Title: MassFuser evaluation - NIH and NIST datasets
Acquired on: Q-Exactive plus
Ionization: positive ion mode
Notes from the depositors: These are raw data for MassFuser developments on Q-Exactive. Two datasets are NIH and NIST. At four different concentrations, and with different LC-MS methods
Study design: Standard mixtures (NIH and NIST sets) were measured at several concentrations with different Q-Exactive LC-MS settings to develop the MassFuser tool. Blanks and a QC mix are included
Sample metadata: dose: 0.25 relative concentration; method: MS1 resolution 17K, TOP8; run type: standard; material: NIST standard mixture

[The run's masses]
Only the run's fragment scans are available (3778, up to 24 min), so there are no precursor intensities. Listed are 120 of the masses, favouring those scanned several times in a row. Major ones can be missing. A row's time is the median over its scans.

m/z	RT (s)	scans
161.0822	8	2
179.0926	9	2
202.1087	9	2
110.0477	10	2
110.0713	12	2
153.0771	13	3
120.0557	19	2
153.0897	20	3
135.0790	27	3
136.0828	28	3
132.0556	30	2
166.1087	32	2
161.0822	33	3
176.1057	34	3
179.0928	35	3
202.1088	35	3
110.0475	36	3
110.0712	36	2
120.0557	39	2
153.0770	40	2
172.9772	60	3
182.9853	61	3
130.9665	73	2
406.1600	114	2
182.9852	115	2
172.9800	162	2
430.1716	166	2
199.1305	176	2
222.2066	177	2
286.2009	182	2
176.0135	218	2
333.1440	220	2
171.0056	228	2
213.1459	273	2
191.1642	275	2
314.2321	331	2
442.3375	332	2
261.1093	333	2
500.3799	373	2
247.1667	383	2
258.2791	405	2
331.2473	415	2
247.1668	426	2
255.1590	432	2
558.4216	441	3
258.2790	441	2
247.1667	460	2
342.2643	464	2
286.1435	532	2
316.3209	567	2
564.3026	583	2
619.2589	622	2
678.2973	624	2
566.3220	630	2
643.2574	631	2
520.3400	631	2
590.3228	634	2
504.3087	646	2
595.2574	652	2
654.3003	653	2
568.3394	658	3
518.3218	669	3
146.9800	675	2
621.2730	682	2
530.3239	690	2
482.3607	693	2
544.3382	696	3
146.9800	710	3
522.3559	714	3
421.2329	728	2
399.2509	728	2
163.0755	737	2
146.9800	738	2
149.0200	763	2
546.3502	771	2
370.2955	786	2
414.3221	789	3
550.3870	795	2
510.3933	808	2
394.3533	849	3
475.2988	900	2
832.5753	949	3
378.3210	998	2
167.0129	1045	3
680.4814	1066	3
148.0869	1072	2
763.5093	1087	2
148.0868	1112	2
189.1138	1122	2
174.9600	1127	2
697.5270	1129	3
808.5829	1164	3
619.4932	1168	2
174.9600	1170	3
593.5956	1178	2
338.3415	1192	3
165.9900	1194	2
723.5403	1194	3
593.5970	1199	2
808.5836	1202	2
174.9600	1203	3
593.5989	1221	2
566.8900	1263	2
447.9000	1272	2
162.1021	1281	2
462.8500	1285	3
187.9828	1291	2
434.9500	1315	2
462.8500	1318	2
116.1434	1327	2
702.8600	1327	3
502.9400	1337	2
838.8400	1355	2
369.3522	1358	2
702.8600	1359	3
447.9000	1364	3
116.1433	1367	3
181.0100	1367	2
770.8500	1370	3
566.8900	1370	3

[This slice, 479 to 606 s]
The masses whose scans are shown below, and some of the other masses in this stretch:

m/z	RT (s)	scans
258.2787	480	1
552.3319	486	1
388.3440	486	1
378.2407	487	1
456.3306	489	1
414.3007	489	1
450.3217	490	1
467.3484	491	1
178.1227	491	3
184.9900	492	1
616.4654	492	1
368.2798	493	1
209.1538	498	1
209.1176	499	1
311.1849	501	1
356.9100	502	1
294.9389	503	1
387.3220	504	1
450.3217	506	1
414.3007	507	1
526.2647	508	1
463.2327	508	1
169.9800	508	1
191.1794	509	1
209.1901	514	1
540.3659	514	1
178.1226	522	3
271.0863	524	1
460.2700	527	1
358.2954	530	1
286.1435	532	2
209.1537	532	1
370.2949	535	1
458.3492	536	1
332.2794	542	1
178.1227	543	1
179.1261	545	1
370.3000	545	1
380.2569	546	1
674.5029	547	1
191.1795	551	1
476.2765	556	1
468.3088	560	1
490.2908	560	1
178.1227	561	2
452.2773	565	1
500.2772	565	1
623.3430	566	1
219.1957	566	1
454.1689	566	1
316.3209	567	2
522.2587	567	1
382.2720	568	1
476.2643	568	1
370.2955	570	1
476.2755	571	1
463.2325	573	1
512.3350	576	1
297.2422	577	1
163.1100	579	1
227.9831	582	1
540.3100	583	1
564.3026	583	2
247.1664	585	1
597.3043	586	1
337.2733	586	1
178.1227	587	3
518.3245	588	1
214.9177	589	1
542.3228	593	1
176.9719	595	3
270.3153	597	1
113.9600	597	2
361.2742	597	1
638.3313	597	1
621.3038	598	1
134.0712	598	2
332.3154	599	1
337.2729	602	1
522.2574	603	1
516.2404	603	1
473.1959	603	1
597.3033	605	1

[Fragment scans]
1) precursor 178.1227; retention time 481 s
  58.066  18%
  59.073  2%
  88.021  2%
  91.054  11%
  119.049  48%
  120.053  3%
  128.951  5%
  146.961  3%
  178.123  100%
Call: Ion formula C11H16NO+; adduct and structure open. Estimated probability 1.00. Class: Benzene and substituted derivatives.
Possible structures for C11H16NO [M]+ (probability): 18% (3-formylphenyl)methyl-trimethylazanium, C[N+](C)(C)Cc1cccc(C=O)c1; 18% (2-formylphenyl)methyl-trimethylazanium, C[N+](C)(C)Cc1ccccc1C=O; 16% trimethyl(phenacyl)azanium, C[N+](C)(C)CC(=O)c1ccccc1; 4% (4-formylphenyl)methyl-trimethylazanium, C[N+](C)(C)Cc1ccc(C=O)cc1; 44% not listed
Fragment ions: m/z 58.066 C3H8N+; m/z 91.054 C7H7+; m/z 119.049 C8H7O+; m/z 178.123 C11H16NO+ (precursor)

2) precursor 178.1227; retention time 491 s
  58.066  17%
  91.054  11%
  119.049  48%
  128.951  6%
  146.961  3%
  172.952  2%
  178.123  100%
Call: Ion formula C11H16NO+; adduct and structure open. Estimated probability 1.00.
Possible structures for C11H16NO [M]+ (probability): 34% (3-formylphenyl)methyl-trimethylazanium, C[N+](C)(C)Cc1cccc(C=O)c1; 27% (2-formylphenyl)methyl-trimethylazanium, C[N+](C)(C)Cc1ccccc1C=O; 16% trimethyl(phenacyl)azanium, C[N+](C)(C)CC(=O)c1ccccc1; 4% (4-formylphenyl)methyl-trimethylazanium, C[N+](C)(C)Cc1ccc(C=O)cc1; 19% not listed
Fragment ions: m/z 58.066 C3H8N+; m/z 91.054 C7H7+; m/z 119.049 C8H7O+; m/z 178.123 C11H16NO+ (precursor)

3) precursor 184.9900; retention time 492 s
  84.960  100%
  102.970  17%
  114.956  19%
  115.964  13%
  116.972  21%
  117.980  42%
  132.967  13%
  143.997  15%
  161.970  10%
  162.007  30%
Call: Likely inorganic or metal-containing ion. Estimated probability 0.80.

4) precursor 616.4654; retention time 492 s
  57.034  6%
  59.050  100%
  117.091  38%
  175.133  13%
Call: Likely PPG (10), CC(O)COC(C)COC(C)COC(C)COC(C)COC(C)COC(C)COC(C)COC(C)COC(C)CO (C30H62O11, [M+NH4]+). Estimated probability 0.81. Class: Organooxygen compounds.
Possible structures for C30H62O11 [M+NH4]+ (probability): 81% PPG (10), CC(O)COC(C)COC(C)COC(C)COC(C)COC(C)COC(C)COC(C)COC(C)COC(C)CO; 6% CC(O)COC(C)COC(C)COC(C)COC(C)COCC(C)OCC(C)OCC(C)OCC(C)OCC(C)O; 13% not listed
Fragment ions: m/z 57.034 C3H5O+; m/z 59.050 C3H7O+; m/z 117.091 C6H13O2+; m/z 175.133 C9H19O3+

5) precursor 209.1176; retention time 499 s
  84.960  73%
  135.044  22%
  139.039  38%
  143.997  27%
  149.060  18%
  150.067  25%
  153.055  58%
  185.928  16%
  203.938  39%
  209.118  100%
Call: Ion formula probably C12H17O3+. Possibly formed in the source.

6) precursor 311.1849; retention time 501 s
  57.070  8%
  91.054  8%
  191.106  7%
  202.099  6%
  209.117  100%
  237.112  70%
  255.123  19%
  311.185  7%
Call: Ion C17H27O5+, likely [M+H]+ of C17H26O5; structure open. Estimated probability 0.82.
Fragment ions: m/z 57.070 C4H9+; m/z 91.054 C7H7+; m/z 191.106 C12H15O2+; m/z 209.117 C12H17O3+; m/z 237.112 C13H17O4+; m/z 255.123 C13H19O5+; m/z 311.185 C17H27O5+ (precursor)

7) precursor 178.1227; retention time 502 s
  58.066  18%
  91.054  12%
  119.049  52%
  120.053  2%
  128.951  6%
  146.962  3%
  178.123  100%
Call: Ion formula C11H16NO+; adduct and structure open. Possibly formed in the source. Estimated probability 0.96.
Fragment ions: m/z 58.066 C3H8N+; m/z 91.054 C7H7+; m/z 119.049 C8H7O+; m/z 178.123 C11H16NO+ (precursor)

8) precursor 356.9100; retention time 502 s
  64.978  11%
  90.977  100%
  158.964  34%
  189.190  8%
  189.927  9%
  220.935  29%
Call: Likely inorganic or metal-containing ion. Estimated probability 0.80.

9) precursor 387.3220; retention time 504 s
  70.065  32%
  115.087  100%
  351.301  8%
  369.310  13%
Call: [M+H]+ of C21H42N2O4; a weak lead is 3-hydroxyhexadecanoyl ornithine, CCCCCCCCCCCCCC(O)CC(=O)NC(CCCN)C(=O)O or something close to it. Estimated probability 0.56. Class: Carboxylic acids and derivatives.
Fragment ions: m/z 70.065 C4H8N+; m/z 115.087 C5H11N2O+; m/z 351.301 C21H39N2O2+; m/z 369.310 C21H41N2O3+

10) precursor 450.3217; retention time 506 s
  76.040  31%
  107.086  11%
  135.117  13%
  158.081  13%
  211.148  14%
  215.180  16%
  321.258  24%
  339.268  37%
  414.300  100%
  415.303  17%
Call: Glycoursodeoxycholic acid, C26H43NO5, [M+H]+, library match (level 2). SMILES CC(CCC(=O)NCC(=O)O)C1CCC2C3C(O)CC4CC(O)CCC4(C)C3CCC12C Ambiguous: glycodeoxycholic acid (CC(CCC(=O)NCC(=O)O)C1CCC2C3CCC4CC(O)CCC4(C)C3CC(O)C12C) fits too.
Fragment ions: m/z 76.040 C2H6NO2+; m/z 107.086 C8H11+; m/z 135.117 C10H15+; m/z 158.081 C7H12NO3+; m/z 211.148 C16H19+; m/z 215.180 C16H23+; m/z 321.258 C24H33+; m/z 339.268 C24H35O+; m/z 414.300 C26H40NO3+

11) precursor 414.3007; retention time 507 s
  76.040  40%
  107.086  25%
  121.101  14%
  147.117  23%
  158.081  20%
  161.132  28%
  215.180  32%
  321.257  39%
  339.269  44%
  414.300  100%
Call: Comes out with scan 10, and the two masses fit one molecule, C26H43NO5, as [M+H]+ there and [M+H-2H2O]+ here. So this ion is probably C26H40NO3+.
Fragment ions: m/z 76.040 C2H6NO2+; m/z 107.086 C8H11+; m/z 121.101 C9H13+; m/z 147.117 C11H15+; m/z 158.081 C7H12NO3+; m/z 161.132 C12H17+; m/z 215.180 C16H23+; m/z 321.257 C24H33+; m/z 339.269 C24H35O+; m/z 414.300 C26H40NO3+ (precursor)

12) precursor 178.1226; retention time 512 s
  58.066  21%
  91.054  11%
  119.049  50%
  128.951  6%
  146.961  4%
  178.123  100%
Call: Ion formula C11H16NO+; adduct and structure open. Estimated probability 1.00.
Possible structures for C11H16NO [M]+ (probability): 34% (3-formylphenyl)methyl-trimethylazanium, C[N+](C)(C)Cc1cccc(C=O)c1; 27% (2-formylphenyl)methyl-trimethylazanium, C[N+](C)(C)Cc1ccccc1C=O; 16% trimethyl(phenacyl)azanium, C[N+](C)(C)CC(=O)c1ccccc1; 4% (4-formylphenyl)methyl-trimethylazanium, C[N+](C)(C)Cc1ccc(C=O)cc1; 19% not listed
Fragment ions: m/z 58.066 C3H8N+; m/z 91.054 C7H7+; m/z 119.049 C8H7O+; m/z 178.123 C11H16NO+ (precursor)

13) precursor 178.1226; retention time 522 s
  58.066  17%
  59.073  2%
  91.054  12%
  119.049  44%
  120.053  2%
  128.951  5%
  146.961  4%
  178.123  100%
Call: Ion formula C11H16NO+; adduct and structure open. Estimated probability 1.00.
Possible structures for C11H16NO [M]+ (probability): 34% (3-formylphenyl)methyl-trimethylazanium, C[N+](C)(C)Cc1cccc(C=O)c1; 27% (2-formylphenyl)methyl-trimethylazanium, C[N+](C)(C)Cc1ccccc1C=O; 16% trimethyl(phenacyl)azanium, C[N+](C)(C)CC(=O)c1ccccc1; 4% (4-formylphenyl)methyl-trimethylazanium, C[N+](C)(C)Cc1ccc(C=O)cc1; 19% not listed
Fragment ions: m/z 58.066 C3H8N+; m/z 91.054 C7H7+; m/z 119.049 C8H7O+; m/z 178.123 C11H16NO+ (precursor)

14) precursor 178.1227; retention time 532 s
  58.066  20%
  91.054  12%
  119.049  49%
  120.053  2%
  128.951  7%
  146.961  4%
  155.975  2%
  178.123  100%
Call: Ion formula C11H16NO+; adduct and structure open. Estimated probability 1.00.
Possible structures for C11H16NO [M]+ (probability): 34% (3-formylphenyl)methyl-trimethylazanium, C[N+](C)(C)Cc1cccc(C=O)c1; 27% (2-formylphenyl)methyl-trimethylazanium, C[N+](C)(C)Cc1ccccc1C=O; 16% trimethyl(phenacyl)azanium, C[N+](C)(C)CC(=O)c1ccccc1; 4% (4-formylphenyl)methyl-trimethylazanium, C[N+](C)(C)Cc1ccc(C=O)cc1; 19% not listed
Fragment ions: m/z 58.066 C3H8N+; m/z 91.054 C7H7+; m/z 119.049 C8H7O+; m/z 178.123 C11H16NO+ (precursor)

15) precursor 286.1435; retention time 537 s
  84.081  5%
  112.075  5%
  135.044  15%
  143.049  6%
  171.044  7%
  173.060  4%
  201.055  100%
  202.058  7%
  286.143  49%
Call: Piperine, C17H19NO3, [M+H]+, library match (level 2). SMILES O=C(C=CC=Cc1ccc2c(c1)OCO2)N1CCCCC1. Belongs to Alkaloids and derivatives.
Fragment ions: m/z 84.081 C5H10N+ tetrahydropyridinium (piperidine type); m/z 112.075 C6H10NO+; m/z 135.044 C8H7O2+; m/z 143.049 C10H7O+; m/z 171.044 C11H7O2+; m/z 173.060 C11H9O2+; m/z 201.055 C12H9O3+; m/z 286.143 C17H20NO3+ (precursor)

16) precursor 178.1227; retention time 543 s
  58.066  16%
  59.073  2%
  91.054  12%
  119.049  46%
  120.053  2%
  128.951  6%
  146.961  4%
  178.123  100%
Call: Ion formula C11H16NO+; adduct and structure open. Estimated probability 1.00.
Possible structures for C11H16NO [M]+ (probability): 34% (3-formylphenyl)methyl-trimethylazanium, C[N+](C)(C)Cc1cccc(C=O)c1; 27% (2-formylphenyl)methyl-trimethylazanium, C[N+](C)(C)Cc1ccccc1C=O; 16% trimethyl(phenacyl)azanium, C[N+](C)(C)CC(=O)c1ccccc1; 4% (4-formylphenyl)methyl-trimethylazanium, C[N+](C)(C)Cc1ccc(C=O)cc1; 19% not listed
Fragment ions: m/z 58.066 C3H8N+; m/z 91.054 C7H7+; m/z 119.049 C8H7O+; m/z 178.123 C11H16NO+ (precursor)

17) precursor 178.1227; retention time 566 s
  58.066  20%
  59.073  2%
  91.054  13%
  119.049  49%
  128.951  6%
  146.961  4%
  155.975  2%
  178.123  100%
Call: Ion formula C11H16NO+; adduct and structure open. Estimated probability 1.00.
Possible structures for C11H16NO [M]+ (probability): 34% (3-formylphenyl)methyl-trimethylazanium, C[N+](C)(C)Cc1cccc(C=O)c1; 27% (2-formylphenyl)methyl-trimethylazanium, C[N+](C)(C)Cc1ccccc1C=O; 16% trimethyl(phenacyl)azanium, C[N+](C)(C)CC(=O)c1ccccc1; 4% (4-formylphenyl)methyl-trimethylazanium, C[N+](C)(C)Cc1ccc(C=O)cc1; 19% not listed
Fragment ions: m/z 58.066 C3H8N+; m/z 91.054 C7H7+; m/z 119.049 C8H7O+; m/z 178.123 C11H16NO+ (precursor)

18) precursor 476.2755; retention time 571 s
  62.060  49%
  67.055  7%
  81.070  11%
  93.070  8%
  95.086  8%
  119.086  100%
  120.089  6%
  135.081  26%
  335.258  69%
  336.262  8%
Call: Level 3: LPE 18:3 | C23H42NO7P | [M+H]+.
Fragment ions: m/z 62.060 C2H8NO+; m/z 67.055 C5H7+; m/z 81.070 C6H9+; m/z 93.070 C7H9+; m/z 95.086 C7H11+; m/z 119.086 C9H11+; m/z 135.081 C9H11O+; m/z 335.258 C21H35O3+

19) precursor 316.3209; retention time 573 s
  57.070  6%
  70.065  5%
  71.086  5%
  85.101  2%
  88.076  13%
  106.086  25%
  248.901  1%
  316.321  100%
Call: Ion formula C19H42NO2+; adduct and structure open. Estimated probability 1.00.
Fragment ions: m/z 57.070 C4H9+; m/z 71.086 C5H11+; m/z 85.101 C6H13+; m/z 316.321 C19H42NO2+ (precursor)

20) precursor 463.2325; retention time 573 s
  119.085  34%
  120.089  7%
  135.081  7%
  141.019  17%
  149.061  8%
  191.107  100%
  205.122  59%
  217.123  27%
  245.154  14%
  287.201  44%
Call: Ion formula probably C25H35O8+. Estimated probability 0.85.
Fragment ions: m/z 119.085 C9H11+; m/z 135.081 C9H11O+; m/z 141.019 C6H5O4+; m/z 149.061 C9H9O2+; m/z 191.107 C12H15O2+; m/z 205.122 C13H17O2+; m/z 217.123 C14H17O2+; m/z 245.154 C16H21O2+; m/z 287.201 C19H27O2+

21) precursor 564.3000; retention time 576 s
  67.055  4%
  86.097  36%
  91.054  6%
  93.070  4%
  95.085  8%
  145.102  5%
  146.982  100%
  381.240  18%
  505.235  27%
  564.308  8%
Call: No formula scored well. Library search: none.

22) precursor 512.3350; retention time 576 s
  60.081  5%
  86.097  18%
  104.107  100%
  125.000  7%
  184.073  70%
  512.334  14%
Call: A weak lead: LPC 16:0;O, C24H50NO8P, [M+H]+. Estimated probability 0.99.
Fragment ions: m/z 60.081 C3H10N+; m/z 86.097 C5H12N+; m/z 104.107 C5H14NO+; m/z 125.000 C2H6O4P+; m/z 184.073 C5H15NO4P+; m/z 512.334 C24H51NO8P+ (precursor)

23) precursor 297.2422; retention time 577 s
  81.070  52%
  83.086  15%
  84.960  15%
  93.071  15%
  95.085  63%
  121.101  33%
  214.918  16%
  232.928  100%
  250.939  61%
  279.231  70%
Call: Ion formula C18H33O3+; adduct and structure open. Estimated probability 0.97.
Fragment ions: m/z 81.070 C6H9+; m/z 83.086 C6H11+; m/z 93.071 C7H9+; m/z 95.085 C7H11+; m/z 121.101 C9H13+; m/z 279.231 C18H31O2+

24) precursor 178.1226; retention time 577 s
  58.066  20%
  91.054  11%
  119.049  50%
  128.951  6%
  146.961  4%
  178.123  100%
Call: Ion formula C11H16NO+; adduct and structure open. Estimated probability 1.00.
Possible structures for C11H16NO [M]+ (probability): 34% (3-formylphenyl)methyl-trimethylazanium, C[N+](C)(C)Cc1cccc(C=O)c1; 27% (2-formylphenyl)methyl-trimethylazanium, C[N+](C)(C)Cc1ccccc1C=O; 16% trimethyl(phenacyl)azanium, C[N+](C)(C)CC(=O)c1ccccc1; 4% (4-formylphenyl)methyl-trimethylazanium, C[N+](C)(C)Cc1ccc(C=O)cc1; 19% not listed
Fragment ions: m/z 58.066 C3H8N+; m/z 91.054 C7H7+; m/z 119.049 C8H7O+; m/z 178.123 C11H16NO+ (precursor)

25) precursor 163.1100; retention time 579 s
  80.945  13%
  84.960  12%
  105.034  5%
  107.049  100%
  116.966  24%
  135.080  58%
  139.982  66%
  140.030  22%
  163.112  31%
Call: Ion C11H15O+, likely [M+H]+ of C11H14O; structure open. Estimated probability 0.88.
Fragment ions: m/z 105.034 C7H5O+; m/z 107.049 C7H7O+; m/z 135.080 C9H11O+; m/z 163.112 C11H15O+ (precursor)

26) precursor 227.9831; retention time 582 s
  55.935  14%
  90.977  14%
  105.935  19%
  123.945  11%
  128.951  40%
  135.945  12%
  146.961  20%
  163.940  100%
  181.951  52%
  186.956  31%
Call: Likely inorganic or metal-containing ion. Estimated probability 0.80.

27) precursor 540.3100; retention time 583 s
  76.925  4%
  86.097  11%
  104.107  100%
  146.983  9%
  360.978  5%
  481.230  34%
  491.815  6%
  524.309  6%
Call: Ion formula probably C26H48NNaO7P+. This ion alone may not settle the call. Estimated probability 0.52.
Fragment ions: m/z 86.097 C5H12N+; m/z 104.107 C5H14NO+; m/z 146.983 C2H5NaO4P+

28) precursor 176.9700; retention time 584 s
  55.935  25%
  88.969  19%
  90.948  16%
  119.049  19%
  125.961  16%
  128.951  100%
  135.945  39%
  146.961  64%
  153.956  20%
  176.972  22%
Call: Likely inorganic or metal-containing ion. Estimated probability 0.80.

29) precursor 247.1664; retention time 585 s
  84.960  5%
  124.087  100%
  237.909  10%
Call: Ion formula probably C12H19N6+. Estimated probability 0.89.
Fragment ions: m/z 124.087 C6H10N3+

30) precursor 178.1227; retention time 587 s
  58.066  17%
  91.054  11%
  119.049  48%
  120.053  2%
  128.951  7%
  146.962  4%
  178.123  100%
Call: Ion formula C11H16NO+; adduct and structure open. Estimated probability 1.00.
Possible structures for C11H16NO [M]+ (probability): 34% (3-formylphenyl)methyl-trimethylazanium, C[N+](C)(C)Cc1cccc(C=O)c1; 27% (2-formylphenyl)methyl-trimethylazanium, C[N+](C)(C)Cc1ccccc1C=O; 16% trimethyl(phenacyl)azanium, C[N+](C)(C)CC(=O)c1ccccc1; 4% (4-formylphenyl)methyl-trimethylazanium, C[N+](C)(C)Cc1ccc(C=O)cc1; 19% not listed
Fragment ions: m/z 58.066 C3H8N+; m/z 91.054 C7H7+; m/z 119.049 C8H7O+; m/z 178.123 C11H16NO+ (precursor)

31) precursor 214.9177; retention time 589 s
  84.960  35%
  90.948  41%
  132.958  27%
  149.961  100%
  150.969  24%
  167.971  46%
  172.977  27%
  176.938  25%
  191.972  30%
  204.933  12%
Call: Likely inorganic or metal-containing ion. Estimated probability 0.80.

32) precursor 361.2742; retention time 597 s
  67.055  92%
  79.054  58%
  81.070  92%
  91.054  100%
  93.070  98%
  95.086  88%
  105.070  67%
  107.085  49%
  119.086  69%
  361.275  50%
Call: Ion formula C23H37O3+; adduct and structure open. Estimated probability 1.00.
Fragment ions: m/z 67.055 C5H7+; m/z 79.054 C6H7+; m/z 81.070 C6H9+; m/z 91.054 C7H7+; m/z 93.070 C7H9+; m/z 95.086 C7H11+; m/z 105.070 C8H9+; m/z 107.085 C8H11+; m/z 119.086 C9H11+; m/z 361.275 C23H37O3+ (precursor)

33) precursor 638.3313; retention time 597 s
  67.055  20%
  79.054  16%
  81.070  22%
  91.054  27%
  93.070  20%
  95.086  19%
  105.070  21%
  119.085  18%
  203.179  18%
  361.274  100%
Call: Likely the lipid LPI 20:4 (C29H49O12P, [M+NH4]+). Estimated probability 0.86.
Fragment ions: m/z 67.055 C5H7+; m/z 79.054 C6H7+; m/z 81.070 C6H9+; m/z 91.054 C7H7+; m/z 93.070 C7H9+; m/z 95.086 C7H11+; m/z 105.070 C8H9+; m/z 119.085 C9H11+; m/z 203.179 C15H23+; m/z 361.274 C23H37O3+

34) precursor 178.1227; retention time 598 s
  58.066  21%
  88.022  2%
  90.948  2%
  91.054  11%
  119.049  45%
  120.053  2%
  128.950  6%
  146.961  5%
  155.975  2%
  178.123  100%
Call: Ion formula C11H16NO+; adduct and structure open. Estimated probability 1.00.
Possible structures for C11H16NO [M]+ (probability): 34% (3-formylphenyl)methyl-trimethylazanium, C[N+](C)(C)Cc1cccc(C=O)c1; 27% (2-formylphenyl)methyl-trimethylazanium, C[N+](C)(C)Cc1ccccc1C=O; 16% trimethyl(phenacyl)azanium, C[N+](C)(C)CC(=O)c1ccccc1; 4% (4-formylphenyl)methyl-trimethylazanium, C[N+](C)(C)Cc1ccc(C=O)cc1; 19% not listed
Fragment ions: m/z 58.066 C3H8N+; m/z 91.054 C7H7+; m/z 119.049 C8H7O+; m/z 178.123 C11H16NO+ (precursor)

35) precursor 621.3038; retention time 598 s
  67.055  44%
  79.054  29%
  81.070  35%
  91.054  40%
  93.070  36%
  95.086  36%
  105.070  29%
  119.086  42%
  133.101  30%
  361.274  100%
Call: Comes out with scan 33, and together they fit one molecule, C29H49O12P, as [M+NH4]+ there and [M+H]+ here. A weak lead: LPI 20:4, C29H49O12P, [M+H]+. Estimated probability 0.55.
Fragment ions: m/z 67.055 C5H7+; m/z 79.054 C6H7+; m/z 81.070 C6H9+; m/z 91.054 C7H7+; m/z 93.070 C7H9+; m/z 95.086 C7H11+; m/z 105.070 C8H9+; m/z 119.086 C9H11+; m/z 133.101 C10H13+; m/z 361.274 C23H37O3+

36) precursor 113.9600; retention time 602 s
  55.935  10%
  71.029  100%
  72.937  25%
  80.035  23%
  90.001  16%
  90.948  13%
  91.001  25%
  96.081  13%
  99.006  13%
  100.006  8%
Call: No formula scored well. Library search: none.

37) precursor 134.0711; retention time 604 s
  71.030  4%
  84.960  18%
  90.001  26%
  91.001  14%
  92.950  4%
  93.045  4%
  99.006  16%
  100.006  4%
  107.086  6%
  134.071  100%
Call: Ion formula probably C7H8N3+. The call may need more than this one scan.

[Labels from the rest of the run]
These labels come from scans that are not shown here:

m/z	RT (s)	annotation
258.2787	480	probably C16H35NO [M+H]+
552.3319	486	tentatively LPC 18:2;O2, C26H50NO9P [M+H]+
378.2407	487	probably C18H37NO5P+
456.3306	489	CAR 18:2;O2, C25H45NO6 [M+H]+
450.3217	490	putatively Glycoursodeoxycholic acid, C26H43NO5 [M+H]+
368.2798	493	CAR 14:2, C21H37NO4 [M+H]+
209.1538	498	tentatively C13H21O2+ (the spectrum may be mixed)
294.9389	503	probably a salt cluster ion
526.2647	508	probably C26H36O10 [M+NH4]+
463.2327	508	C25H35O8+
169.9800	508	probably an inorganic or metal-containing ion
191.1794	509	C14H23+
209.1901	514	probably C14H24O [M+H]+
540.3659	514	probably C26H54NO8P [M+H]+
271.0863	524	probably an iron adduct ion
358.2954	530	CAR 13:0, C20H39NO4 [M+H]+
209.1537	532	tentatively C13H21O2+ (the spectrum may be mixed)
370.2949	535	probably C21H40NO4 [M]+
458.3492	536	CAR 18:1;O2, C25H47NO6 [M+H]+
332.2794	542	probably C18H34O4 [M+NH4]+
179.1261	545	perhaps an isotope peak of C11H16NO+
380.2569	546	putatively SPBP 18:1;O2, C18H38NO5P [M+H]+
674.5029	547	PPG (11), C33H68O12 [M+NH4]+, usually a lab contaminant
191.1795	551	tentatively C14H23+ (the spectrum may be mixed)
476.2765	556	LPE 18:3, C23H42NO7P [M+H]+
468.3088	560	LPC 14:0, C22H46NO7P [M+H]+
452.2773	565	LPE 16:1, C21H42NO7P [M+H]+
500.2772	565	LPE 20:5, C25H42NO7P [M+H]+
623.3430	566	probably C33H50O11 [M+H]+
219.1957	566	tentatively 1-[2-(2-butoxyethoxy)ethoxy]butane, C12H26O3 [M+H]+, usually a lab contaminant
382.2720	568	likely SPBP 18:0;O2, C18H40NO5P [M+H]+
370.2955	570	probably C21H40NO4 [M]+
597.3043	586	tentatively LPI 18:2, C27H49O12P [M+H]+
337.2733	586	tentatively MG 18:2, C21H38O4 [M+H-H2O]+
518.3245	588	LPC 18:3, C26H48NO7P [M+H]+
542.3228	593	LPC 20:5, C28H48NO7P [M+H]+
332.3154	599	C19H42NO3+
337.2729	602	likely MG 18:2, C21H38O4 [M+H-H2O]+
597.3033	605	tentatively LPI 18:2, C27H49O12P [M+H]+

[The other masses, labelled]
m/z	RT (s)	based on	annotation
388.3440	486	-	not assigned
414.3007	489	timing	probably [M+H-2H2O]+ of the molecule that gives 450.3217 (putatively Glycoursodeoxycholic acid)
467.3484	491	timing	probably [M+NH4]+ of the molecule that gives 450.3217 (putatively Glycoursodeoxycholic acid)
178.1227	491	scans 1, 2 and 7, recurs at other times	C11H16NO+ (perhaps background, or a peak's tail)
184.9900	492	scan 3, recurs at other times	probably an inorganic or metal-containing ion (perhaps background, or a peak's tail)
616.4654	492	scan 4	likely PPG (10), C30H62O11 [M+NH4]+, usually a lab contaminant
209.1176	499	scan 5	tentatively C12H17O3+
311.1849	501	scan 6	probably C17H26O5 [M+H]+
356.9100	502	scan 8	probably an inorganic or metal-containing ion
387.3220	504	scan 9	tentatively 3-hydroxyhexadecanoyl ornithine or an isomer, C21H42N2O4 [M+H]+
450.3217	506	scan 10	putatively Glycoursodeoxycholic acid or an isomer, C26H43NO5 [M+H]+
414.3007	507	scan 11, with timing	probably [M+H-2H2O]+ of the molecule that gives 450.3217 (putatively Glycoursodeoxycholic acid or an isomer)
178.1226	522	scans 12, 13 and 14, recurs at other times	C11H16NO+ (perhaps background, or a peak's tail)
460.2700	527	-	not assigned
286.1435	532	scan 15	putatively Piperine, C17H19NO3 [M+H]+
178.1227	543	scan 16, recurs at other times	C11H16NO+ (perhaps background, or a peak's tail)
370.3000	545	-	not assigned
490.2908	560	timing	probably [M+Na]+ of the molecule that gives 468.3088 (LPC 14:0)
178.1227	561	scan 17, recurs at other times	C11H16NO+ (perhaps background, or a peak's tail)
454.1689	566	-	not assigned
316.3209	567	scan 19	C19H42NO2+
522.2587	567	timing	probably [M+Na]+ of the molecule that gives 500.2772 (LPE 20:5)
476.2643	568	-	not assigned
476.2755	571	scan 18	LPE 18:3, C23H42NO7P [M+H]+
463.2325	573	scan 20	tentatively C25H35O8+
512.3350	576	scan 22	tentatively LPC 16:0;O, C24H50NO8P [M+H]+
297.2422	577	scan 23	C18H33O3+
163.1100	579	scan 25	probably C11H14O [M+H]+
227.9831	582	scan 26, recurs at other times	probably an inorganic or metal-containing ion (perhaps background, or a peak's tail)
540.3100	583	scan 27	tentatively C26H48NNaO7P+
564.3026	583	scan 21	not assigned
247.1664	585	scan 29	tentatively C12H19N6+
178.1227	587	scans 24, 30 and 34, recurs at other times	C11H16NO+ (perhaps background, or a peak's tail)
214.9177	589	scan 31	probably an inorganic or metal-containing ion
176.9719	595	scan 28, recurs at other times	probably an inorganic or metal-containing ion (perhaps background, or a peak's tail)
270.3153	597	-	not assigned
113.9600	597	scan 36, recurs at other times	not assigned (perhaps background, or a peak's tail)
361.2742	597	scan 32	C23H37O3+
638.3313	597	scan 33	likely LPI 20:4, C29H49O12P [M+NH4]+
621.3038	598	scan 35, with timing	probably [M+H]+ of the molecule that gives 638.3313 (likely LPI 20:4)
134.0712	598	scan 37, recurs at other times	tentatively C7H8N3+ (perhaps background, or a peak's tail)
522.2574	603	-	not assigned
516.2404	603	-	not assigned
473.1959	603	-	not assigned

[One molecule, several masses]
- At 490 s, 3 masses probably come from one molecule, putatively Glycoursodeoxycholic acid (C26H43NO5): 450.3217 [M+H]+, 467.3484 [M+NH4]+ and 414.3007 [M+H-2H2O]+.
- At 506 s, 2 masses probably come from one molecule, putatively Glycoursodeoxycholic acid or an isomer (C26H43NO5): 450.3217 [M+H]+ and 414.3007 [M+H-2H2O]+.
- At 560 s, 2 masses probably come from one molecule, LPC 14:0 (C22H46NO7P): 468.3088 [M+H]+ and 490.2908 [M+Na]+.
- At 565 s, 2 masses probably come from one molecule, LPE 20:5 (C25H42NO7P): 500.2772 [M+H]+ and 522.2587 [M+Na]+.
- At 597 s, 2 masses probably come from one molecule, likely LPI 20:4 (C29H49O12P): 638.3313 [M+NH4]+ and 621.3038 [M+H]+.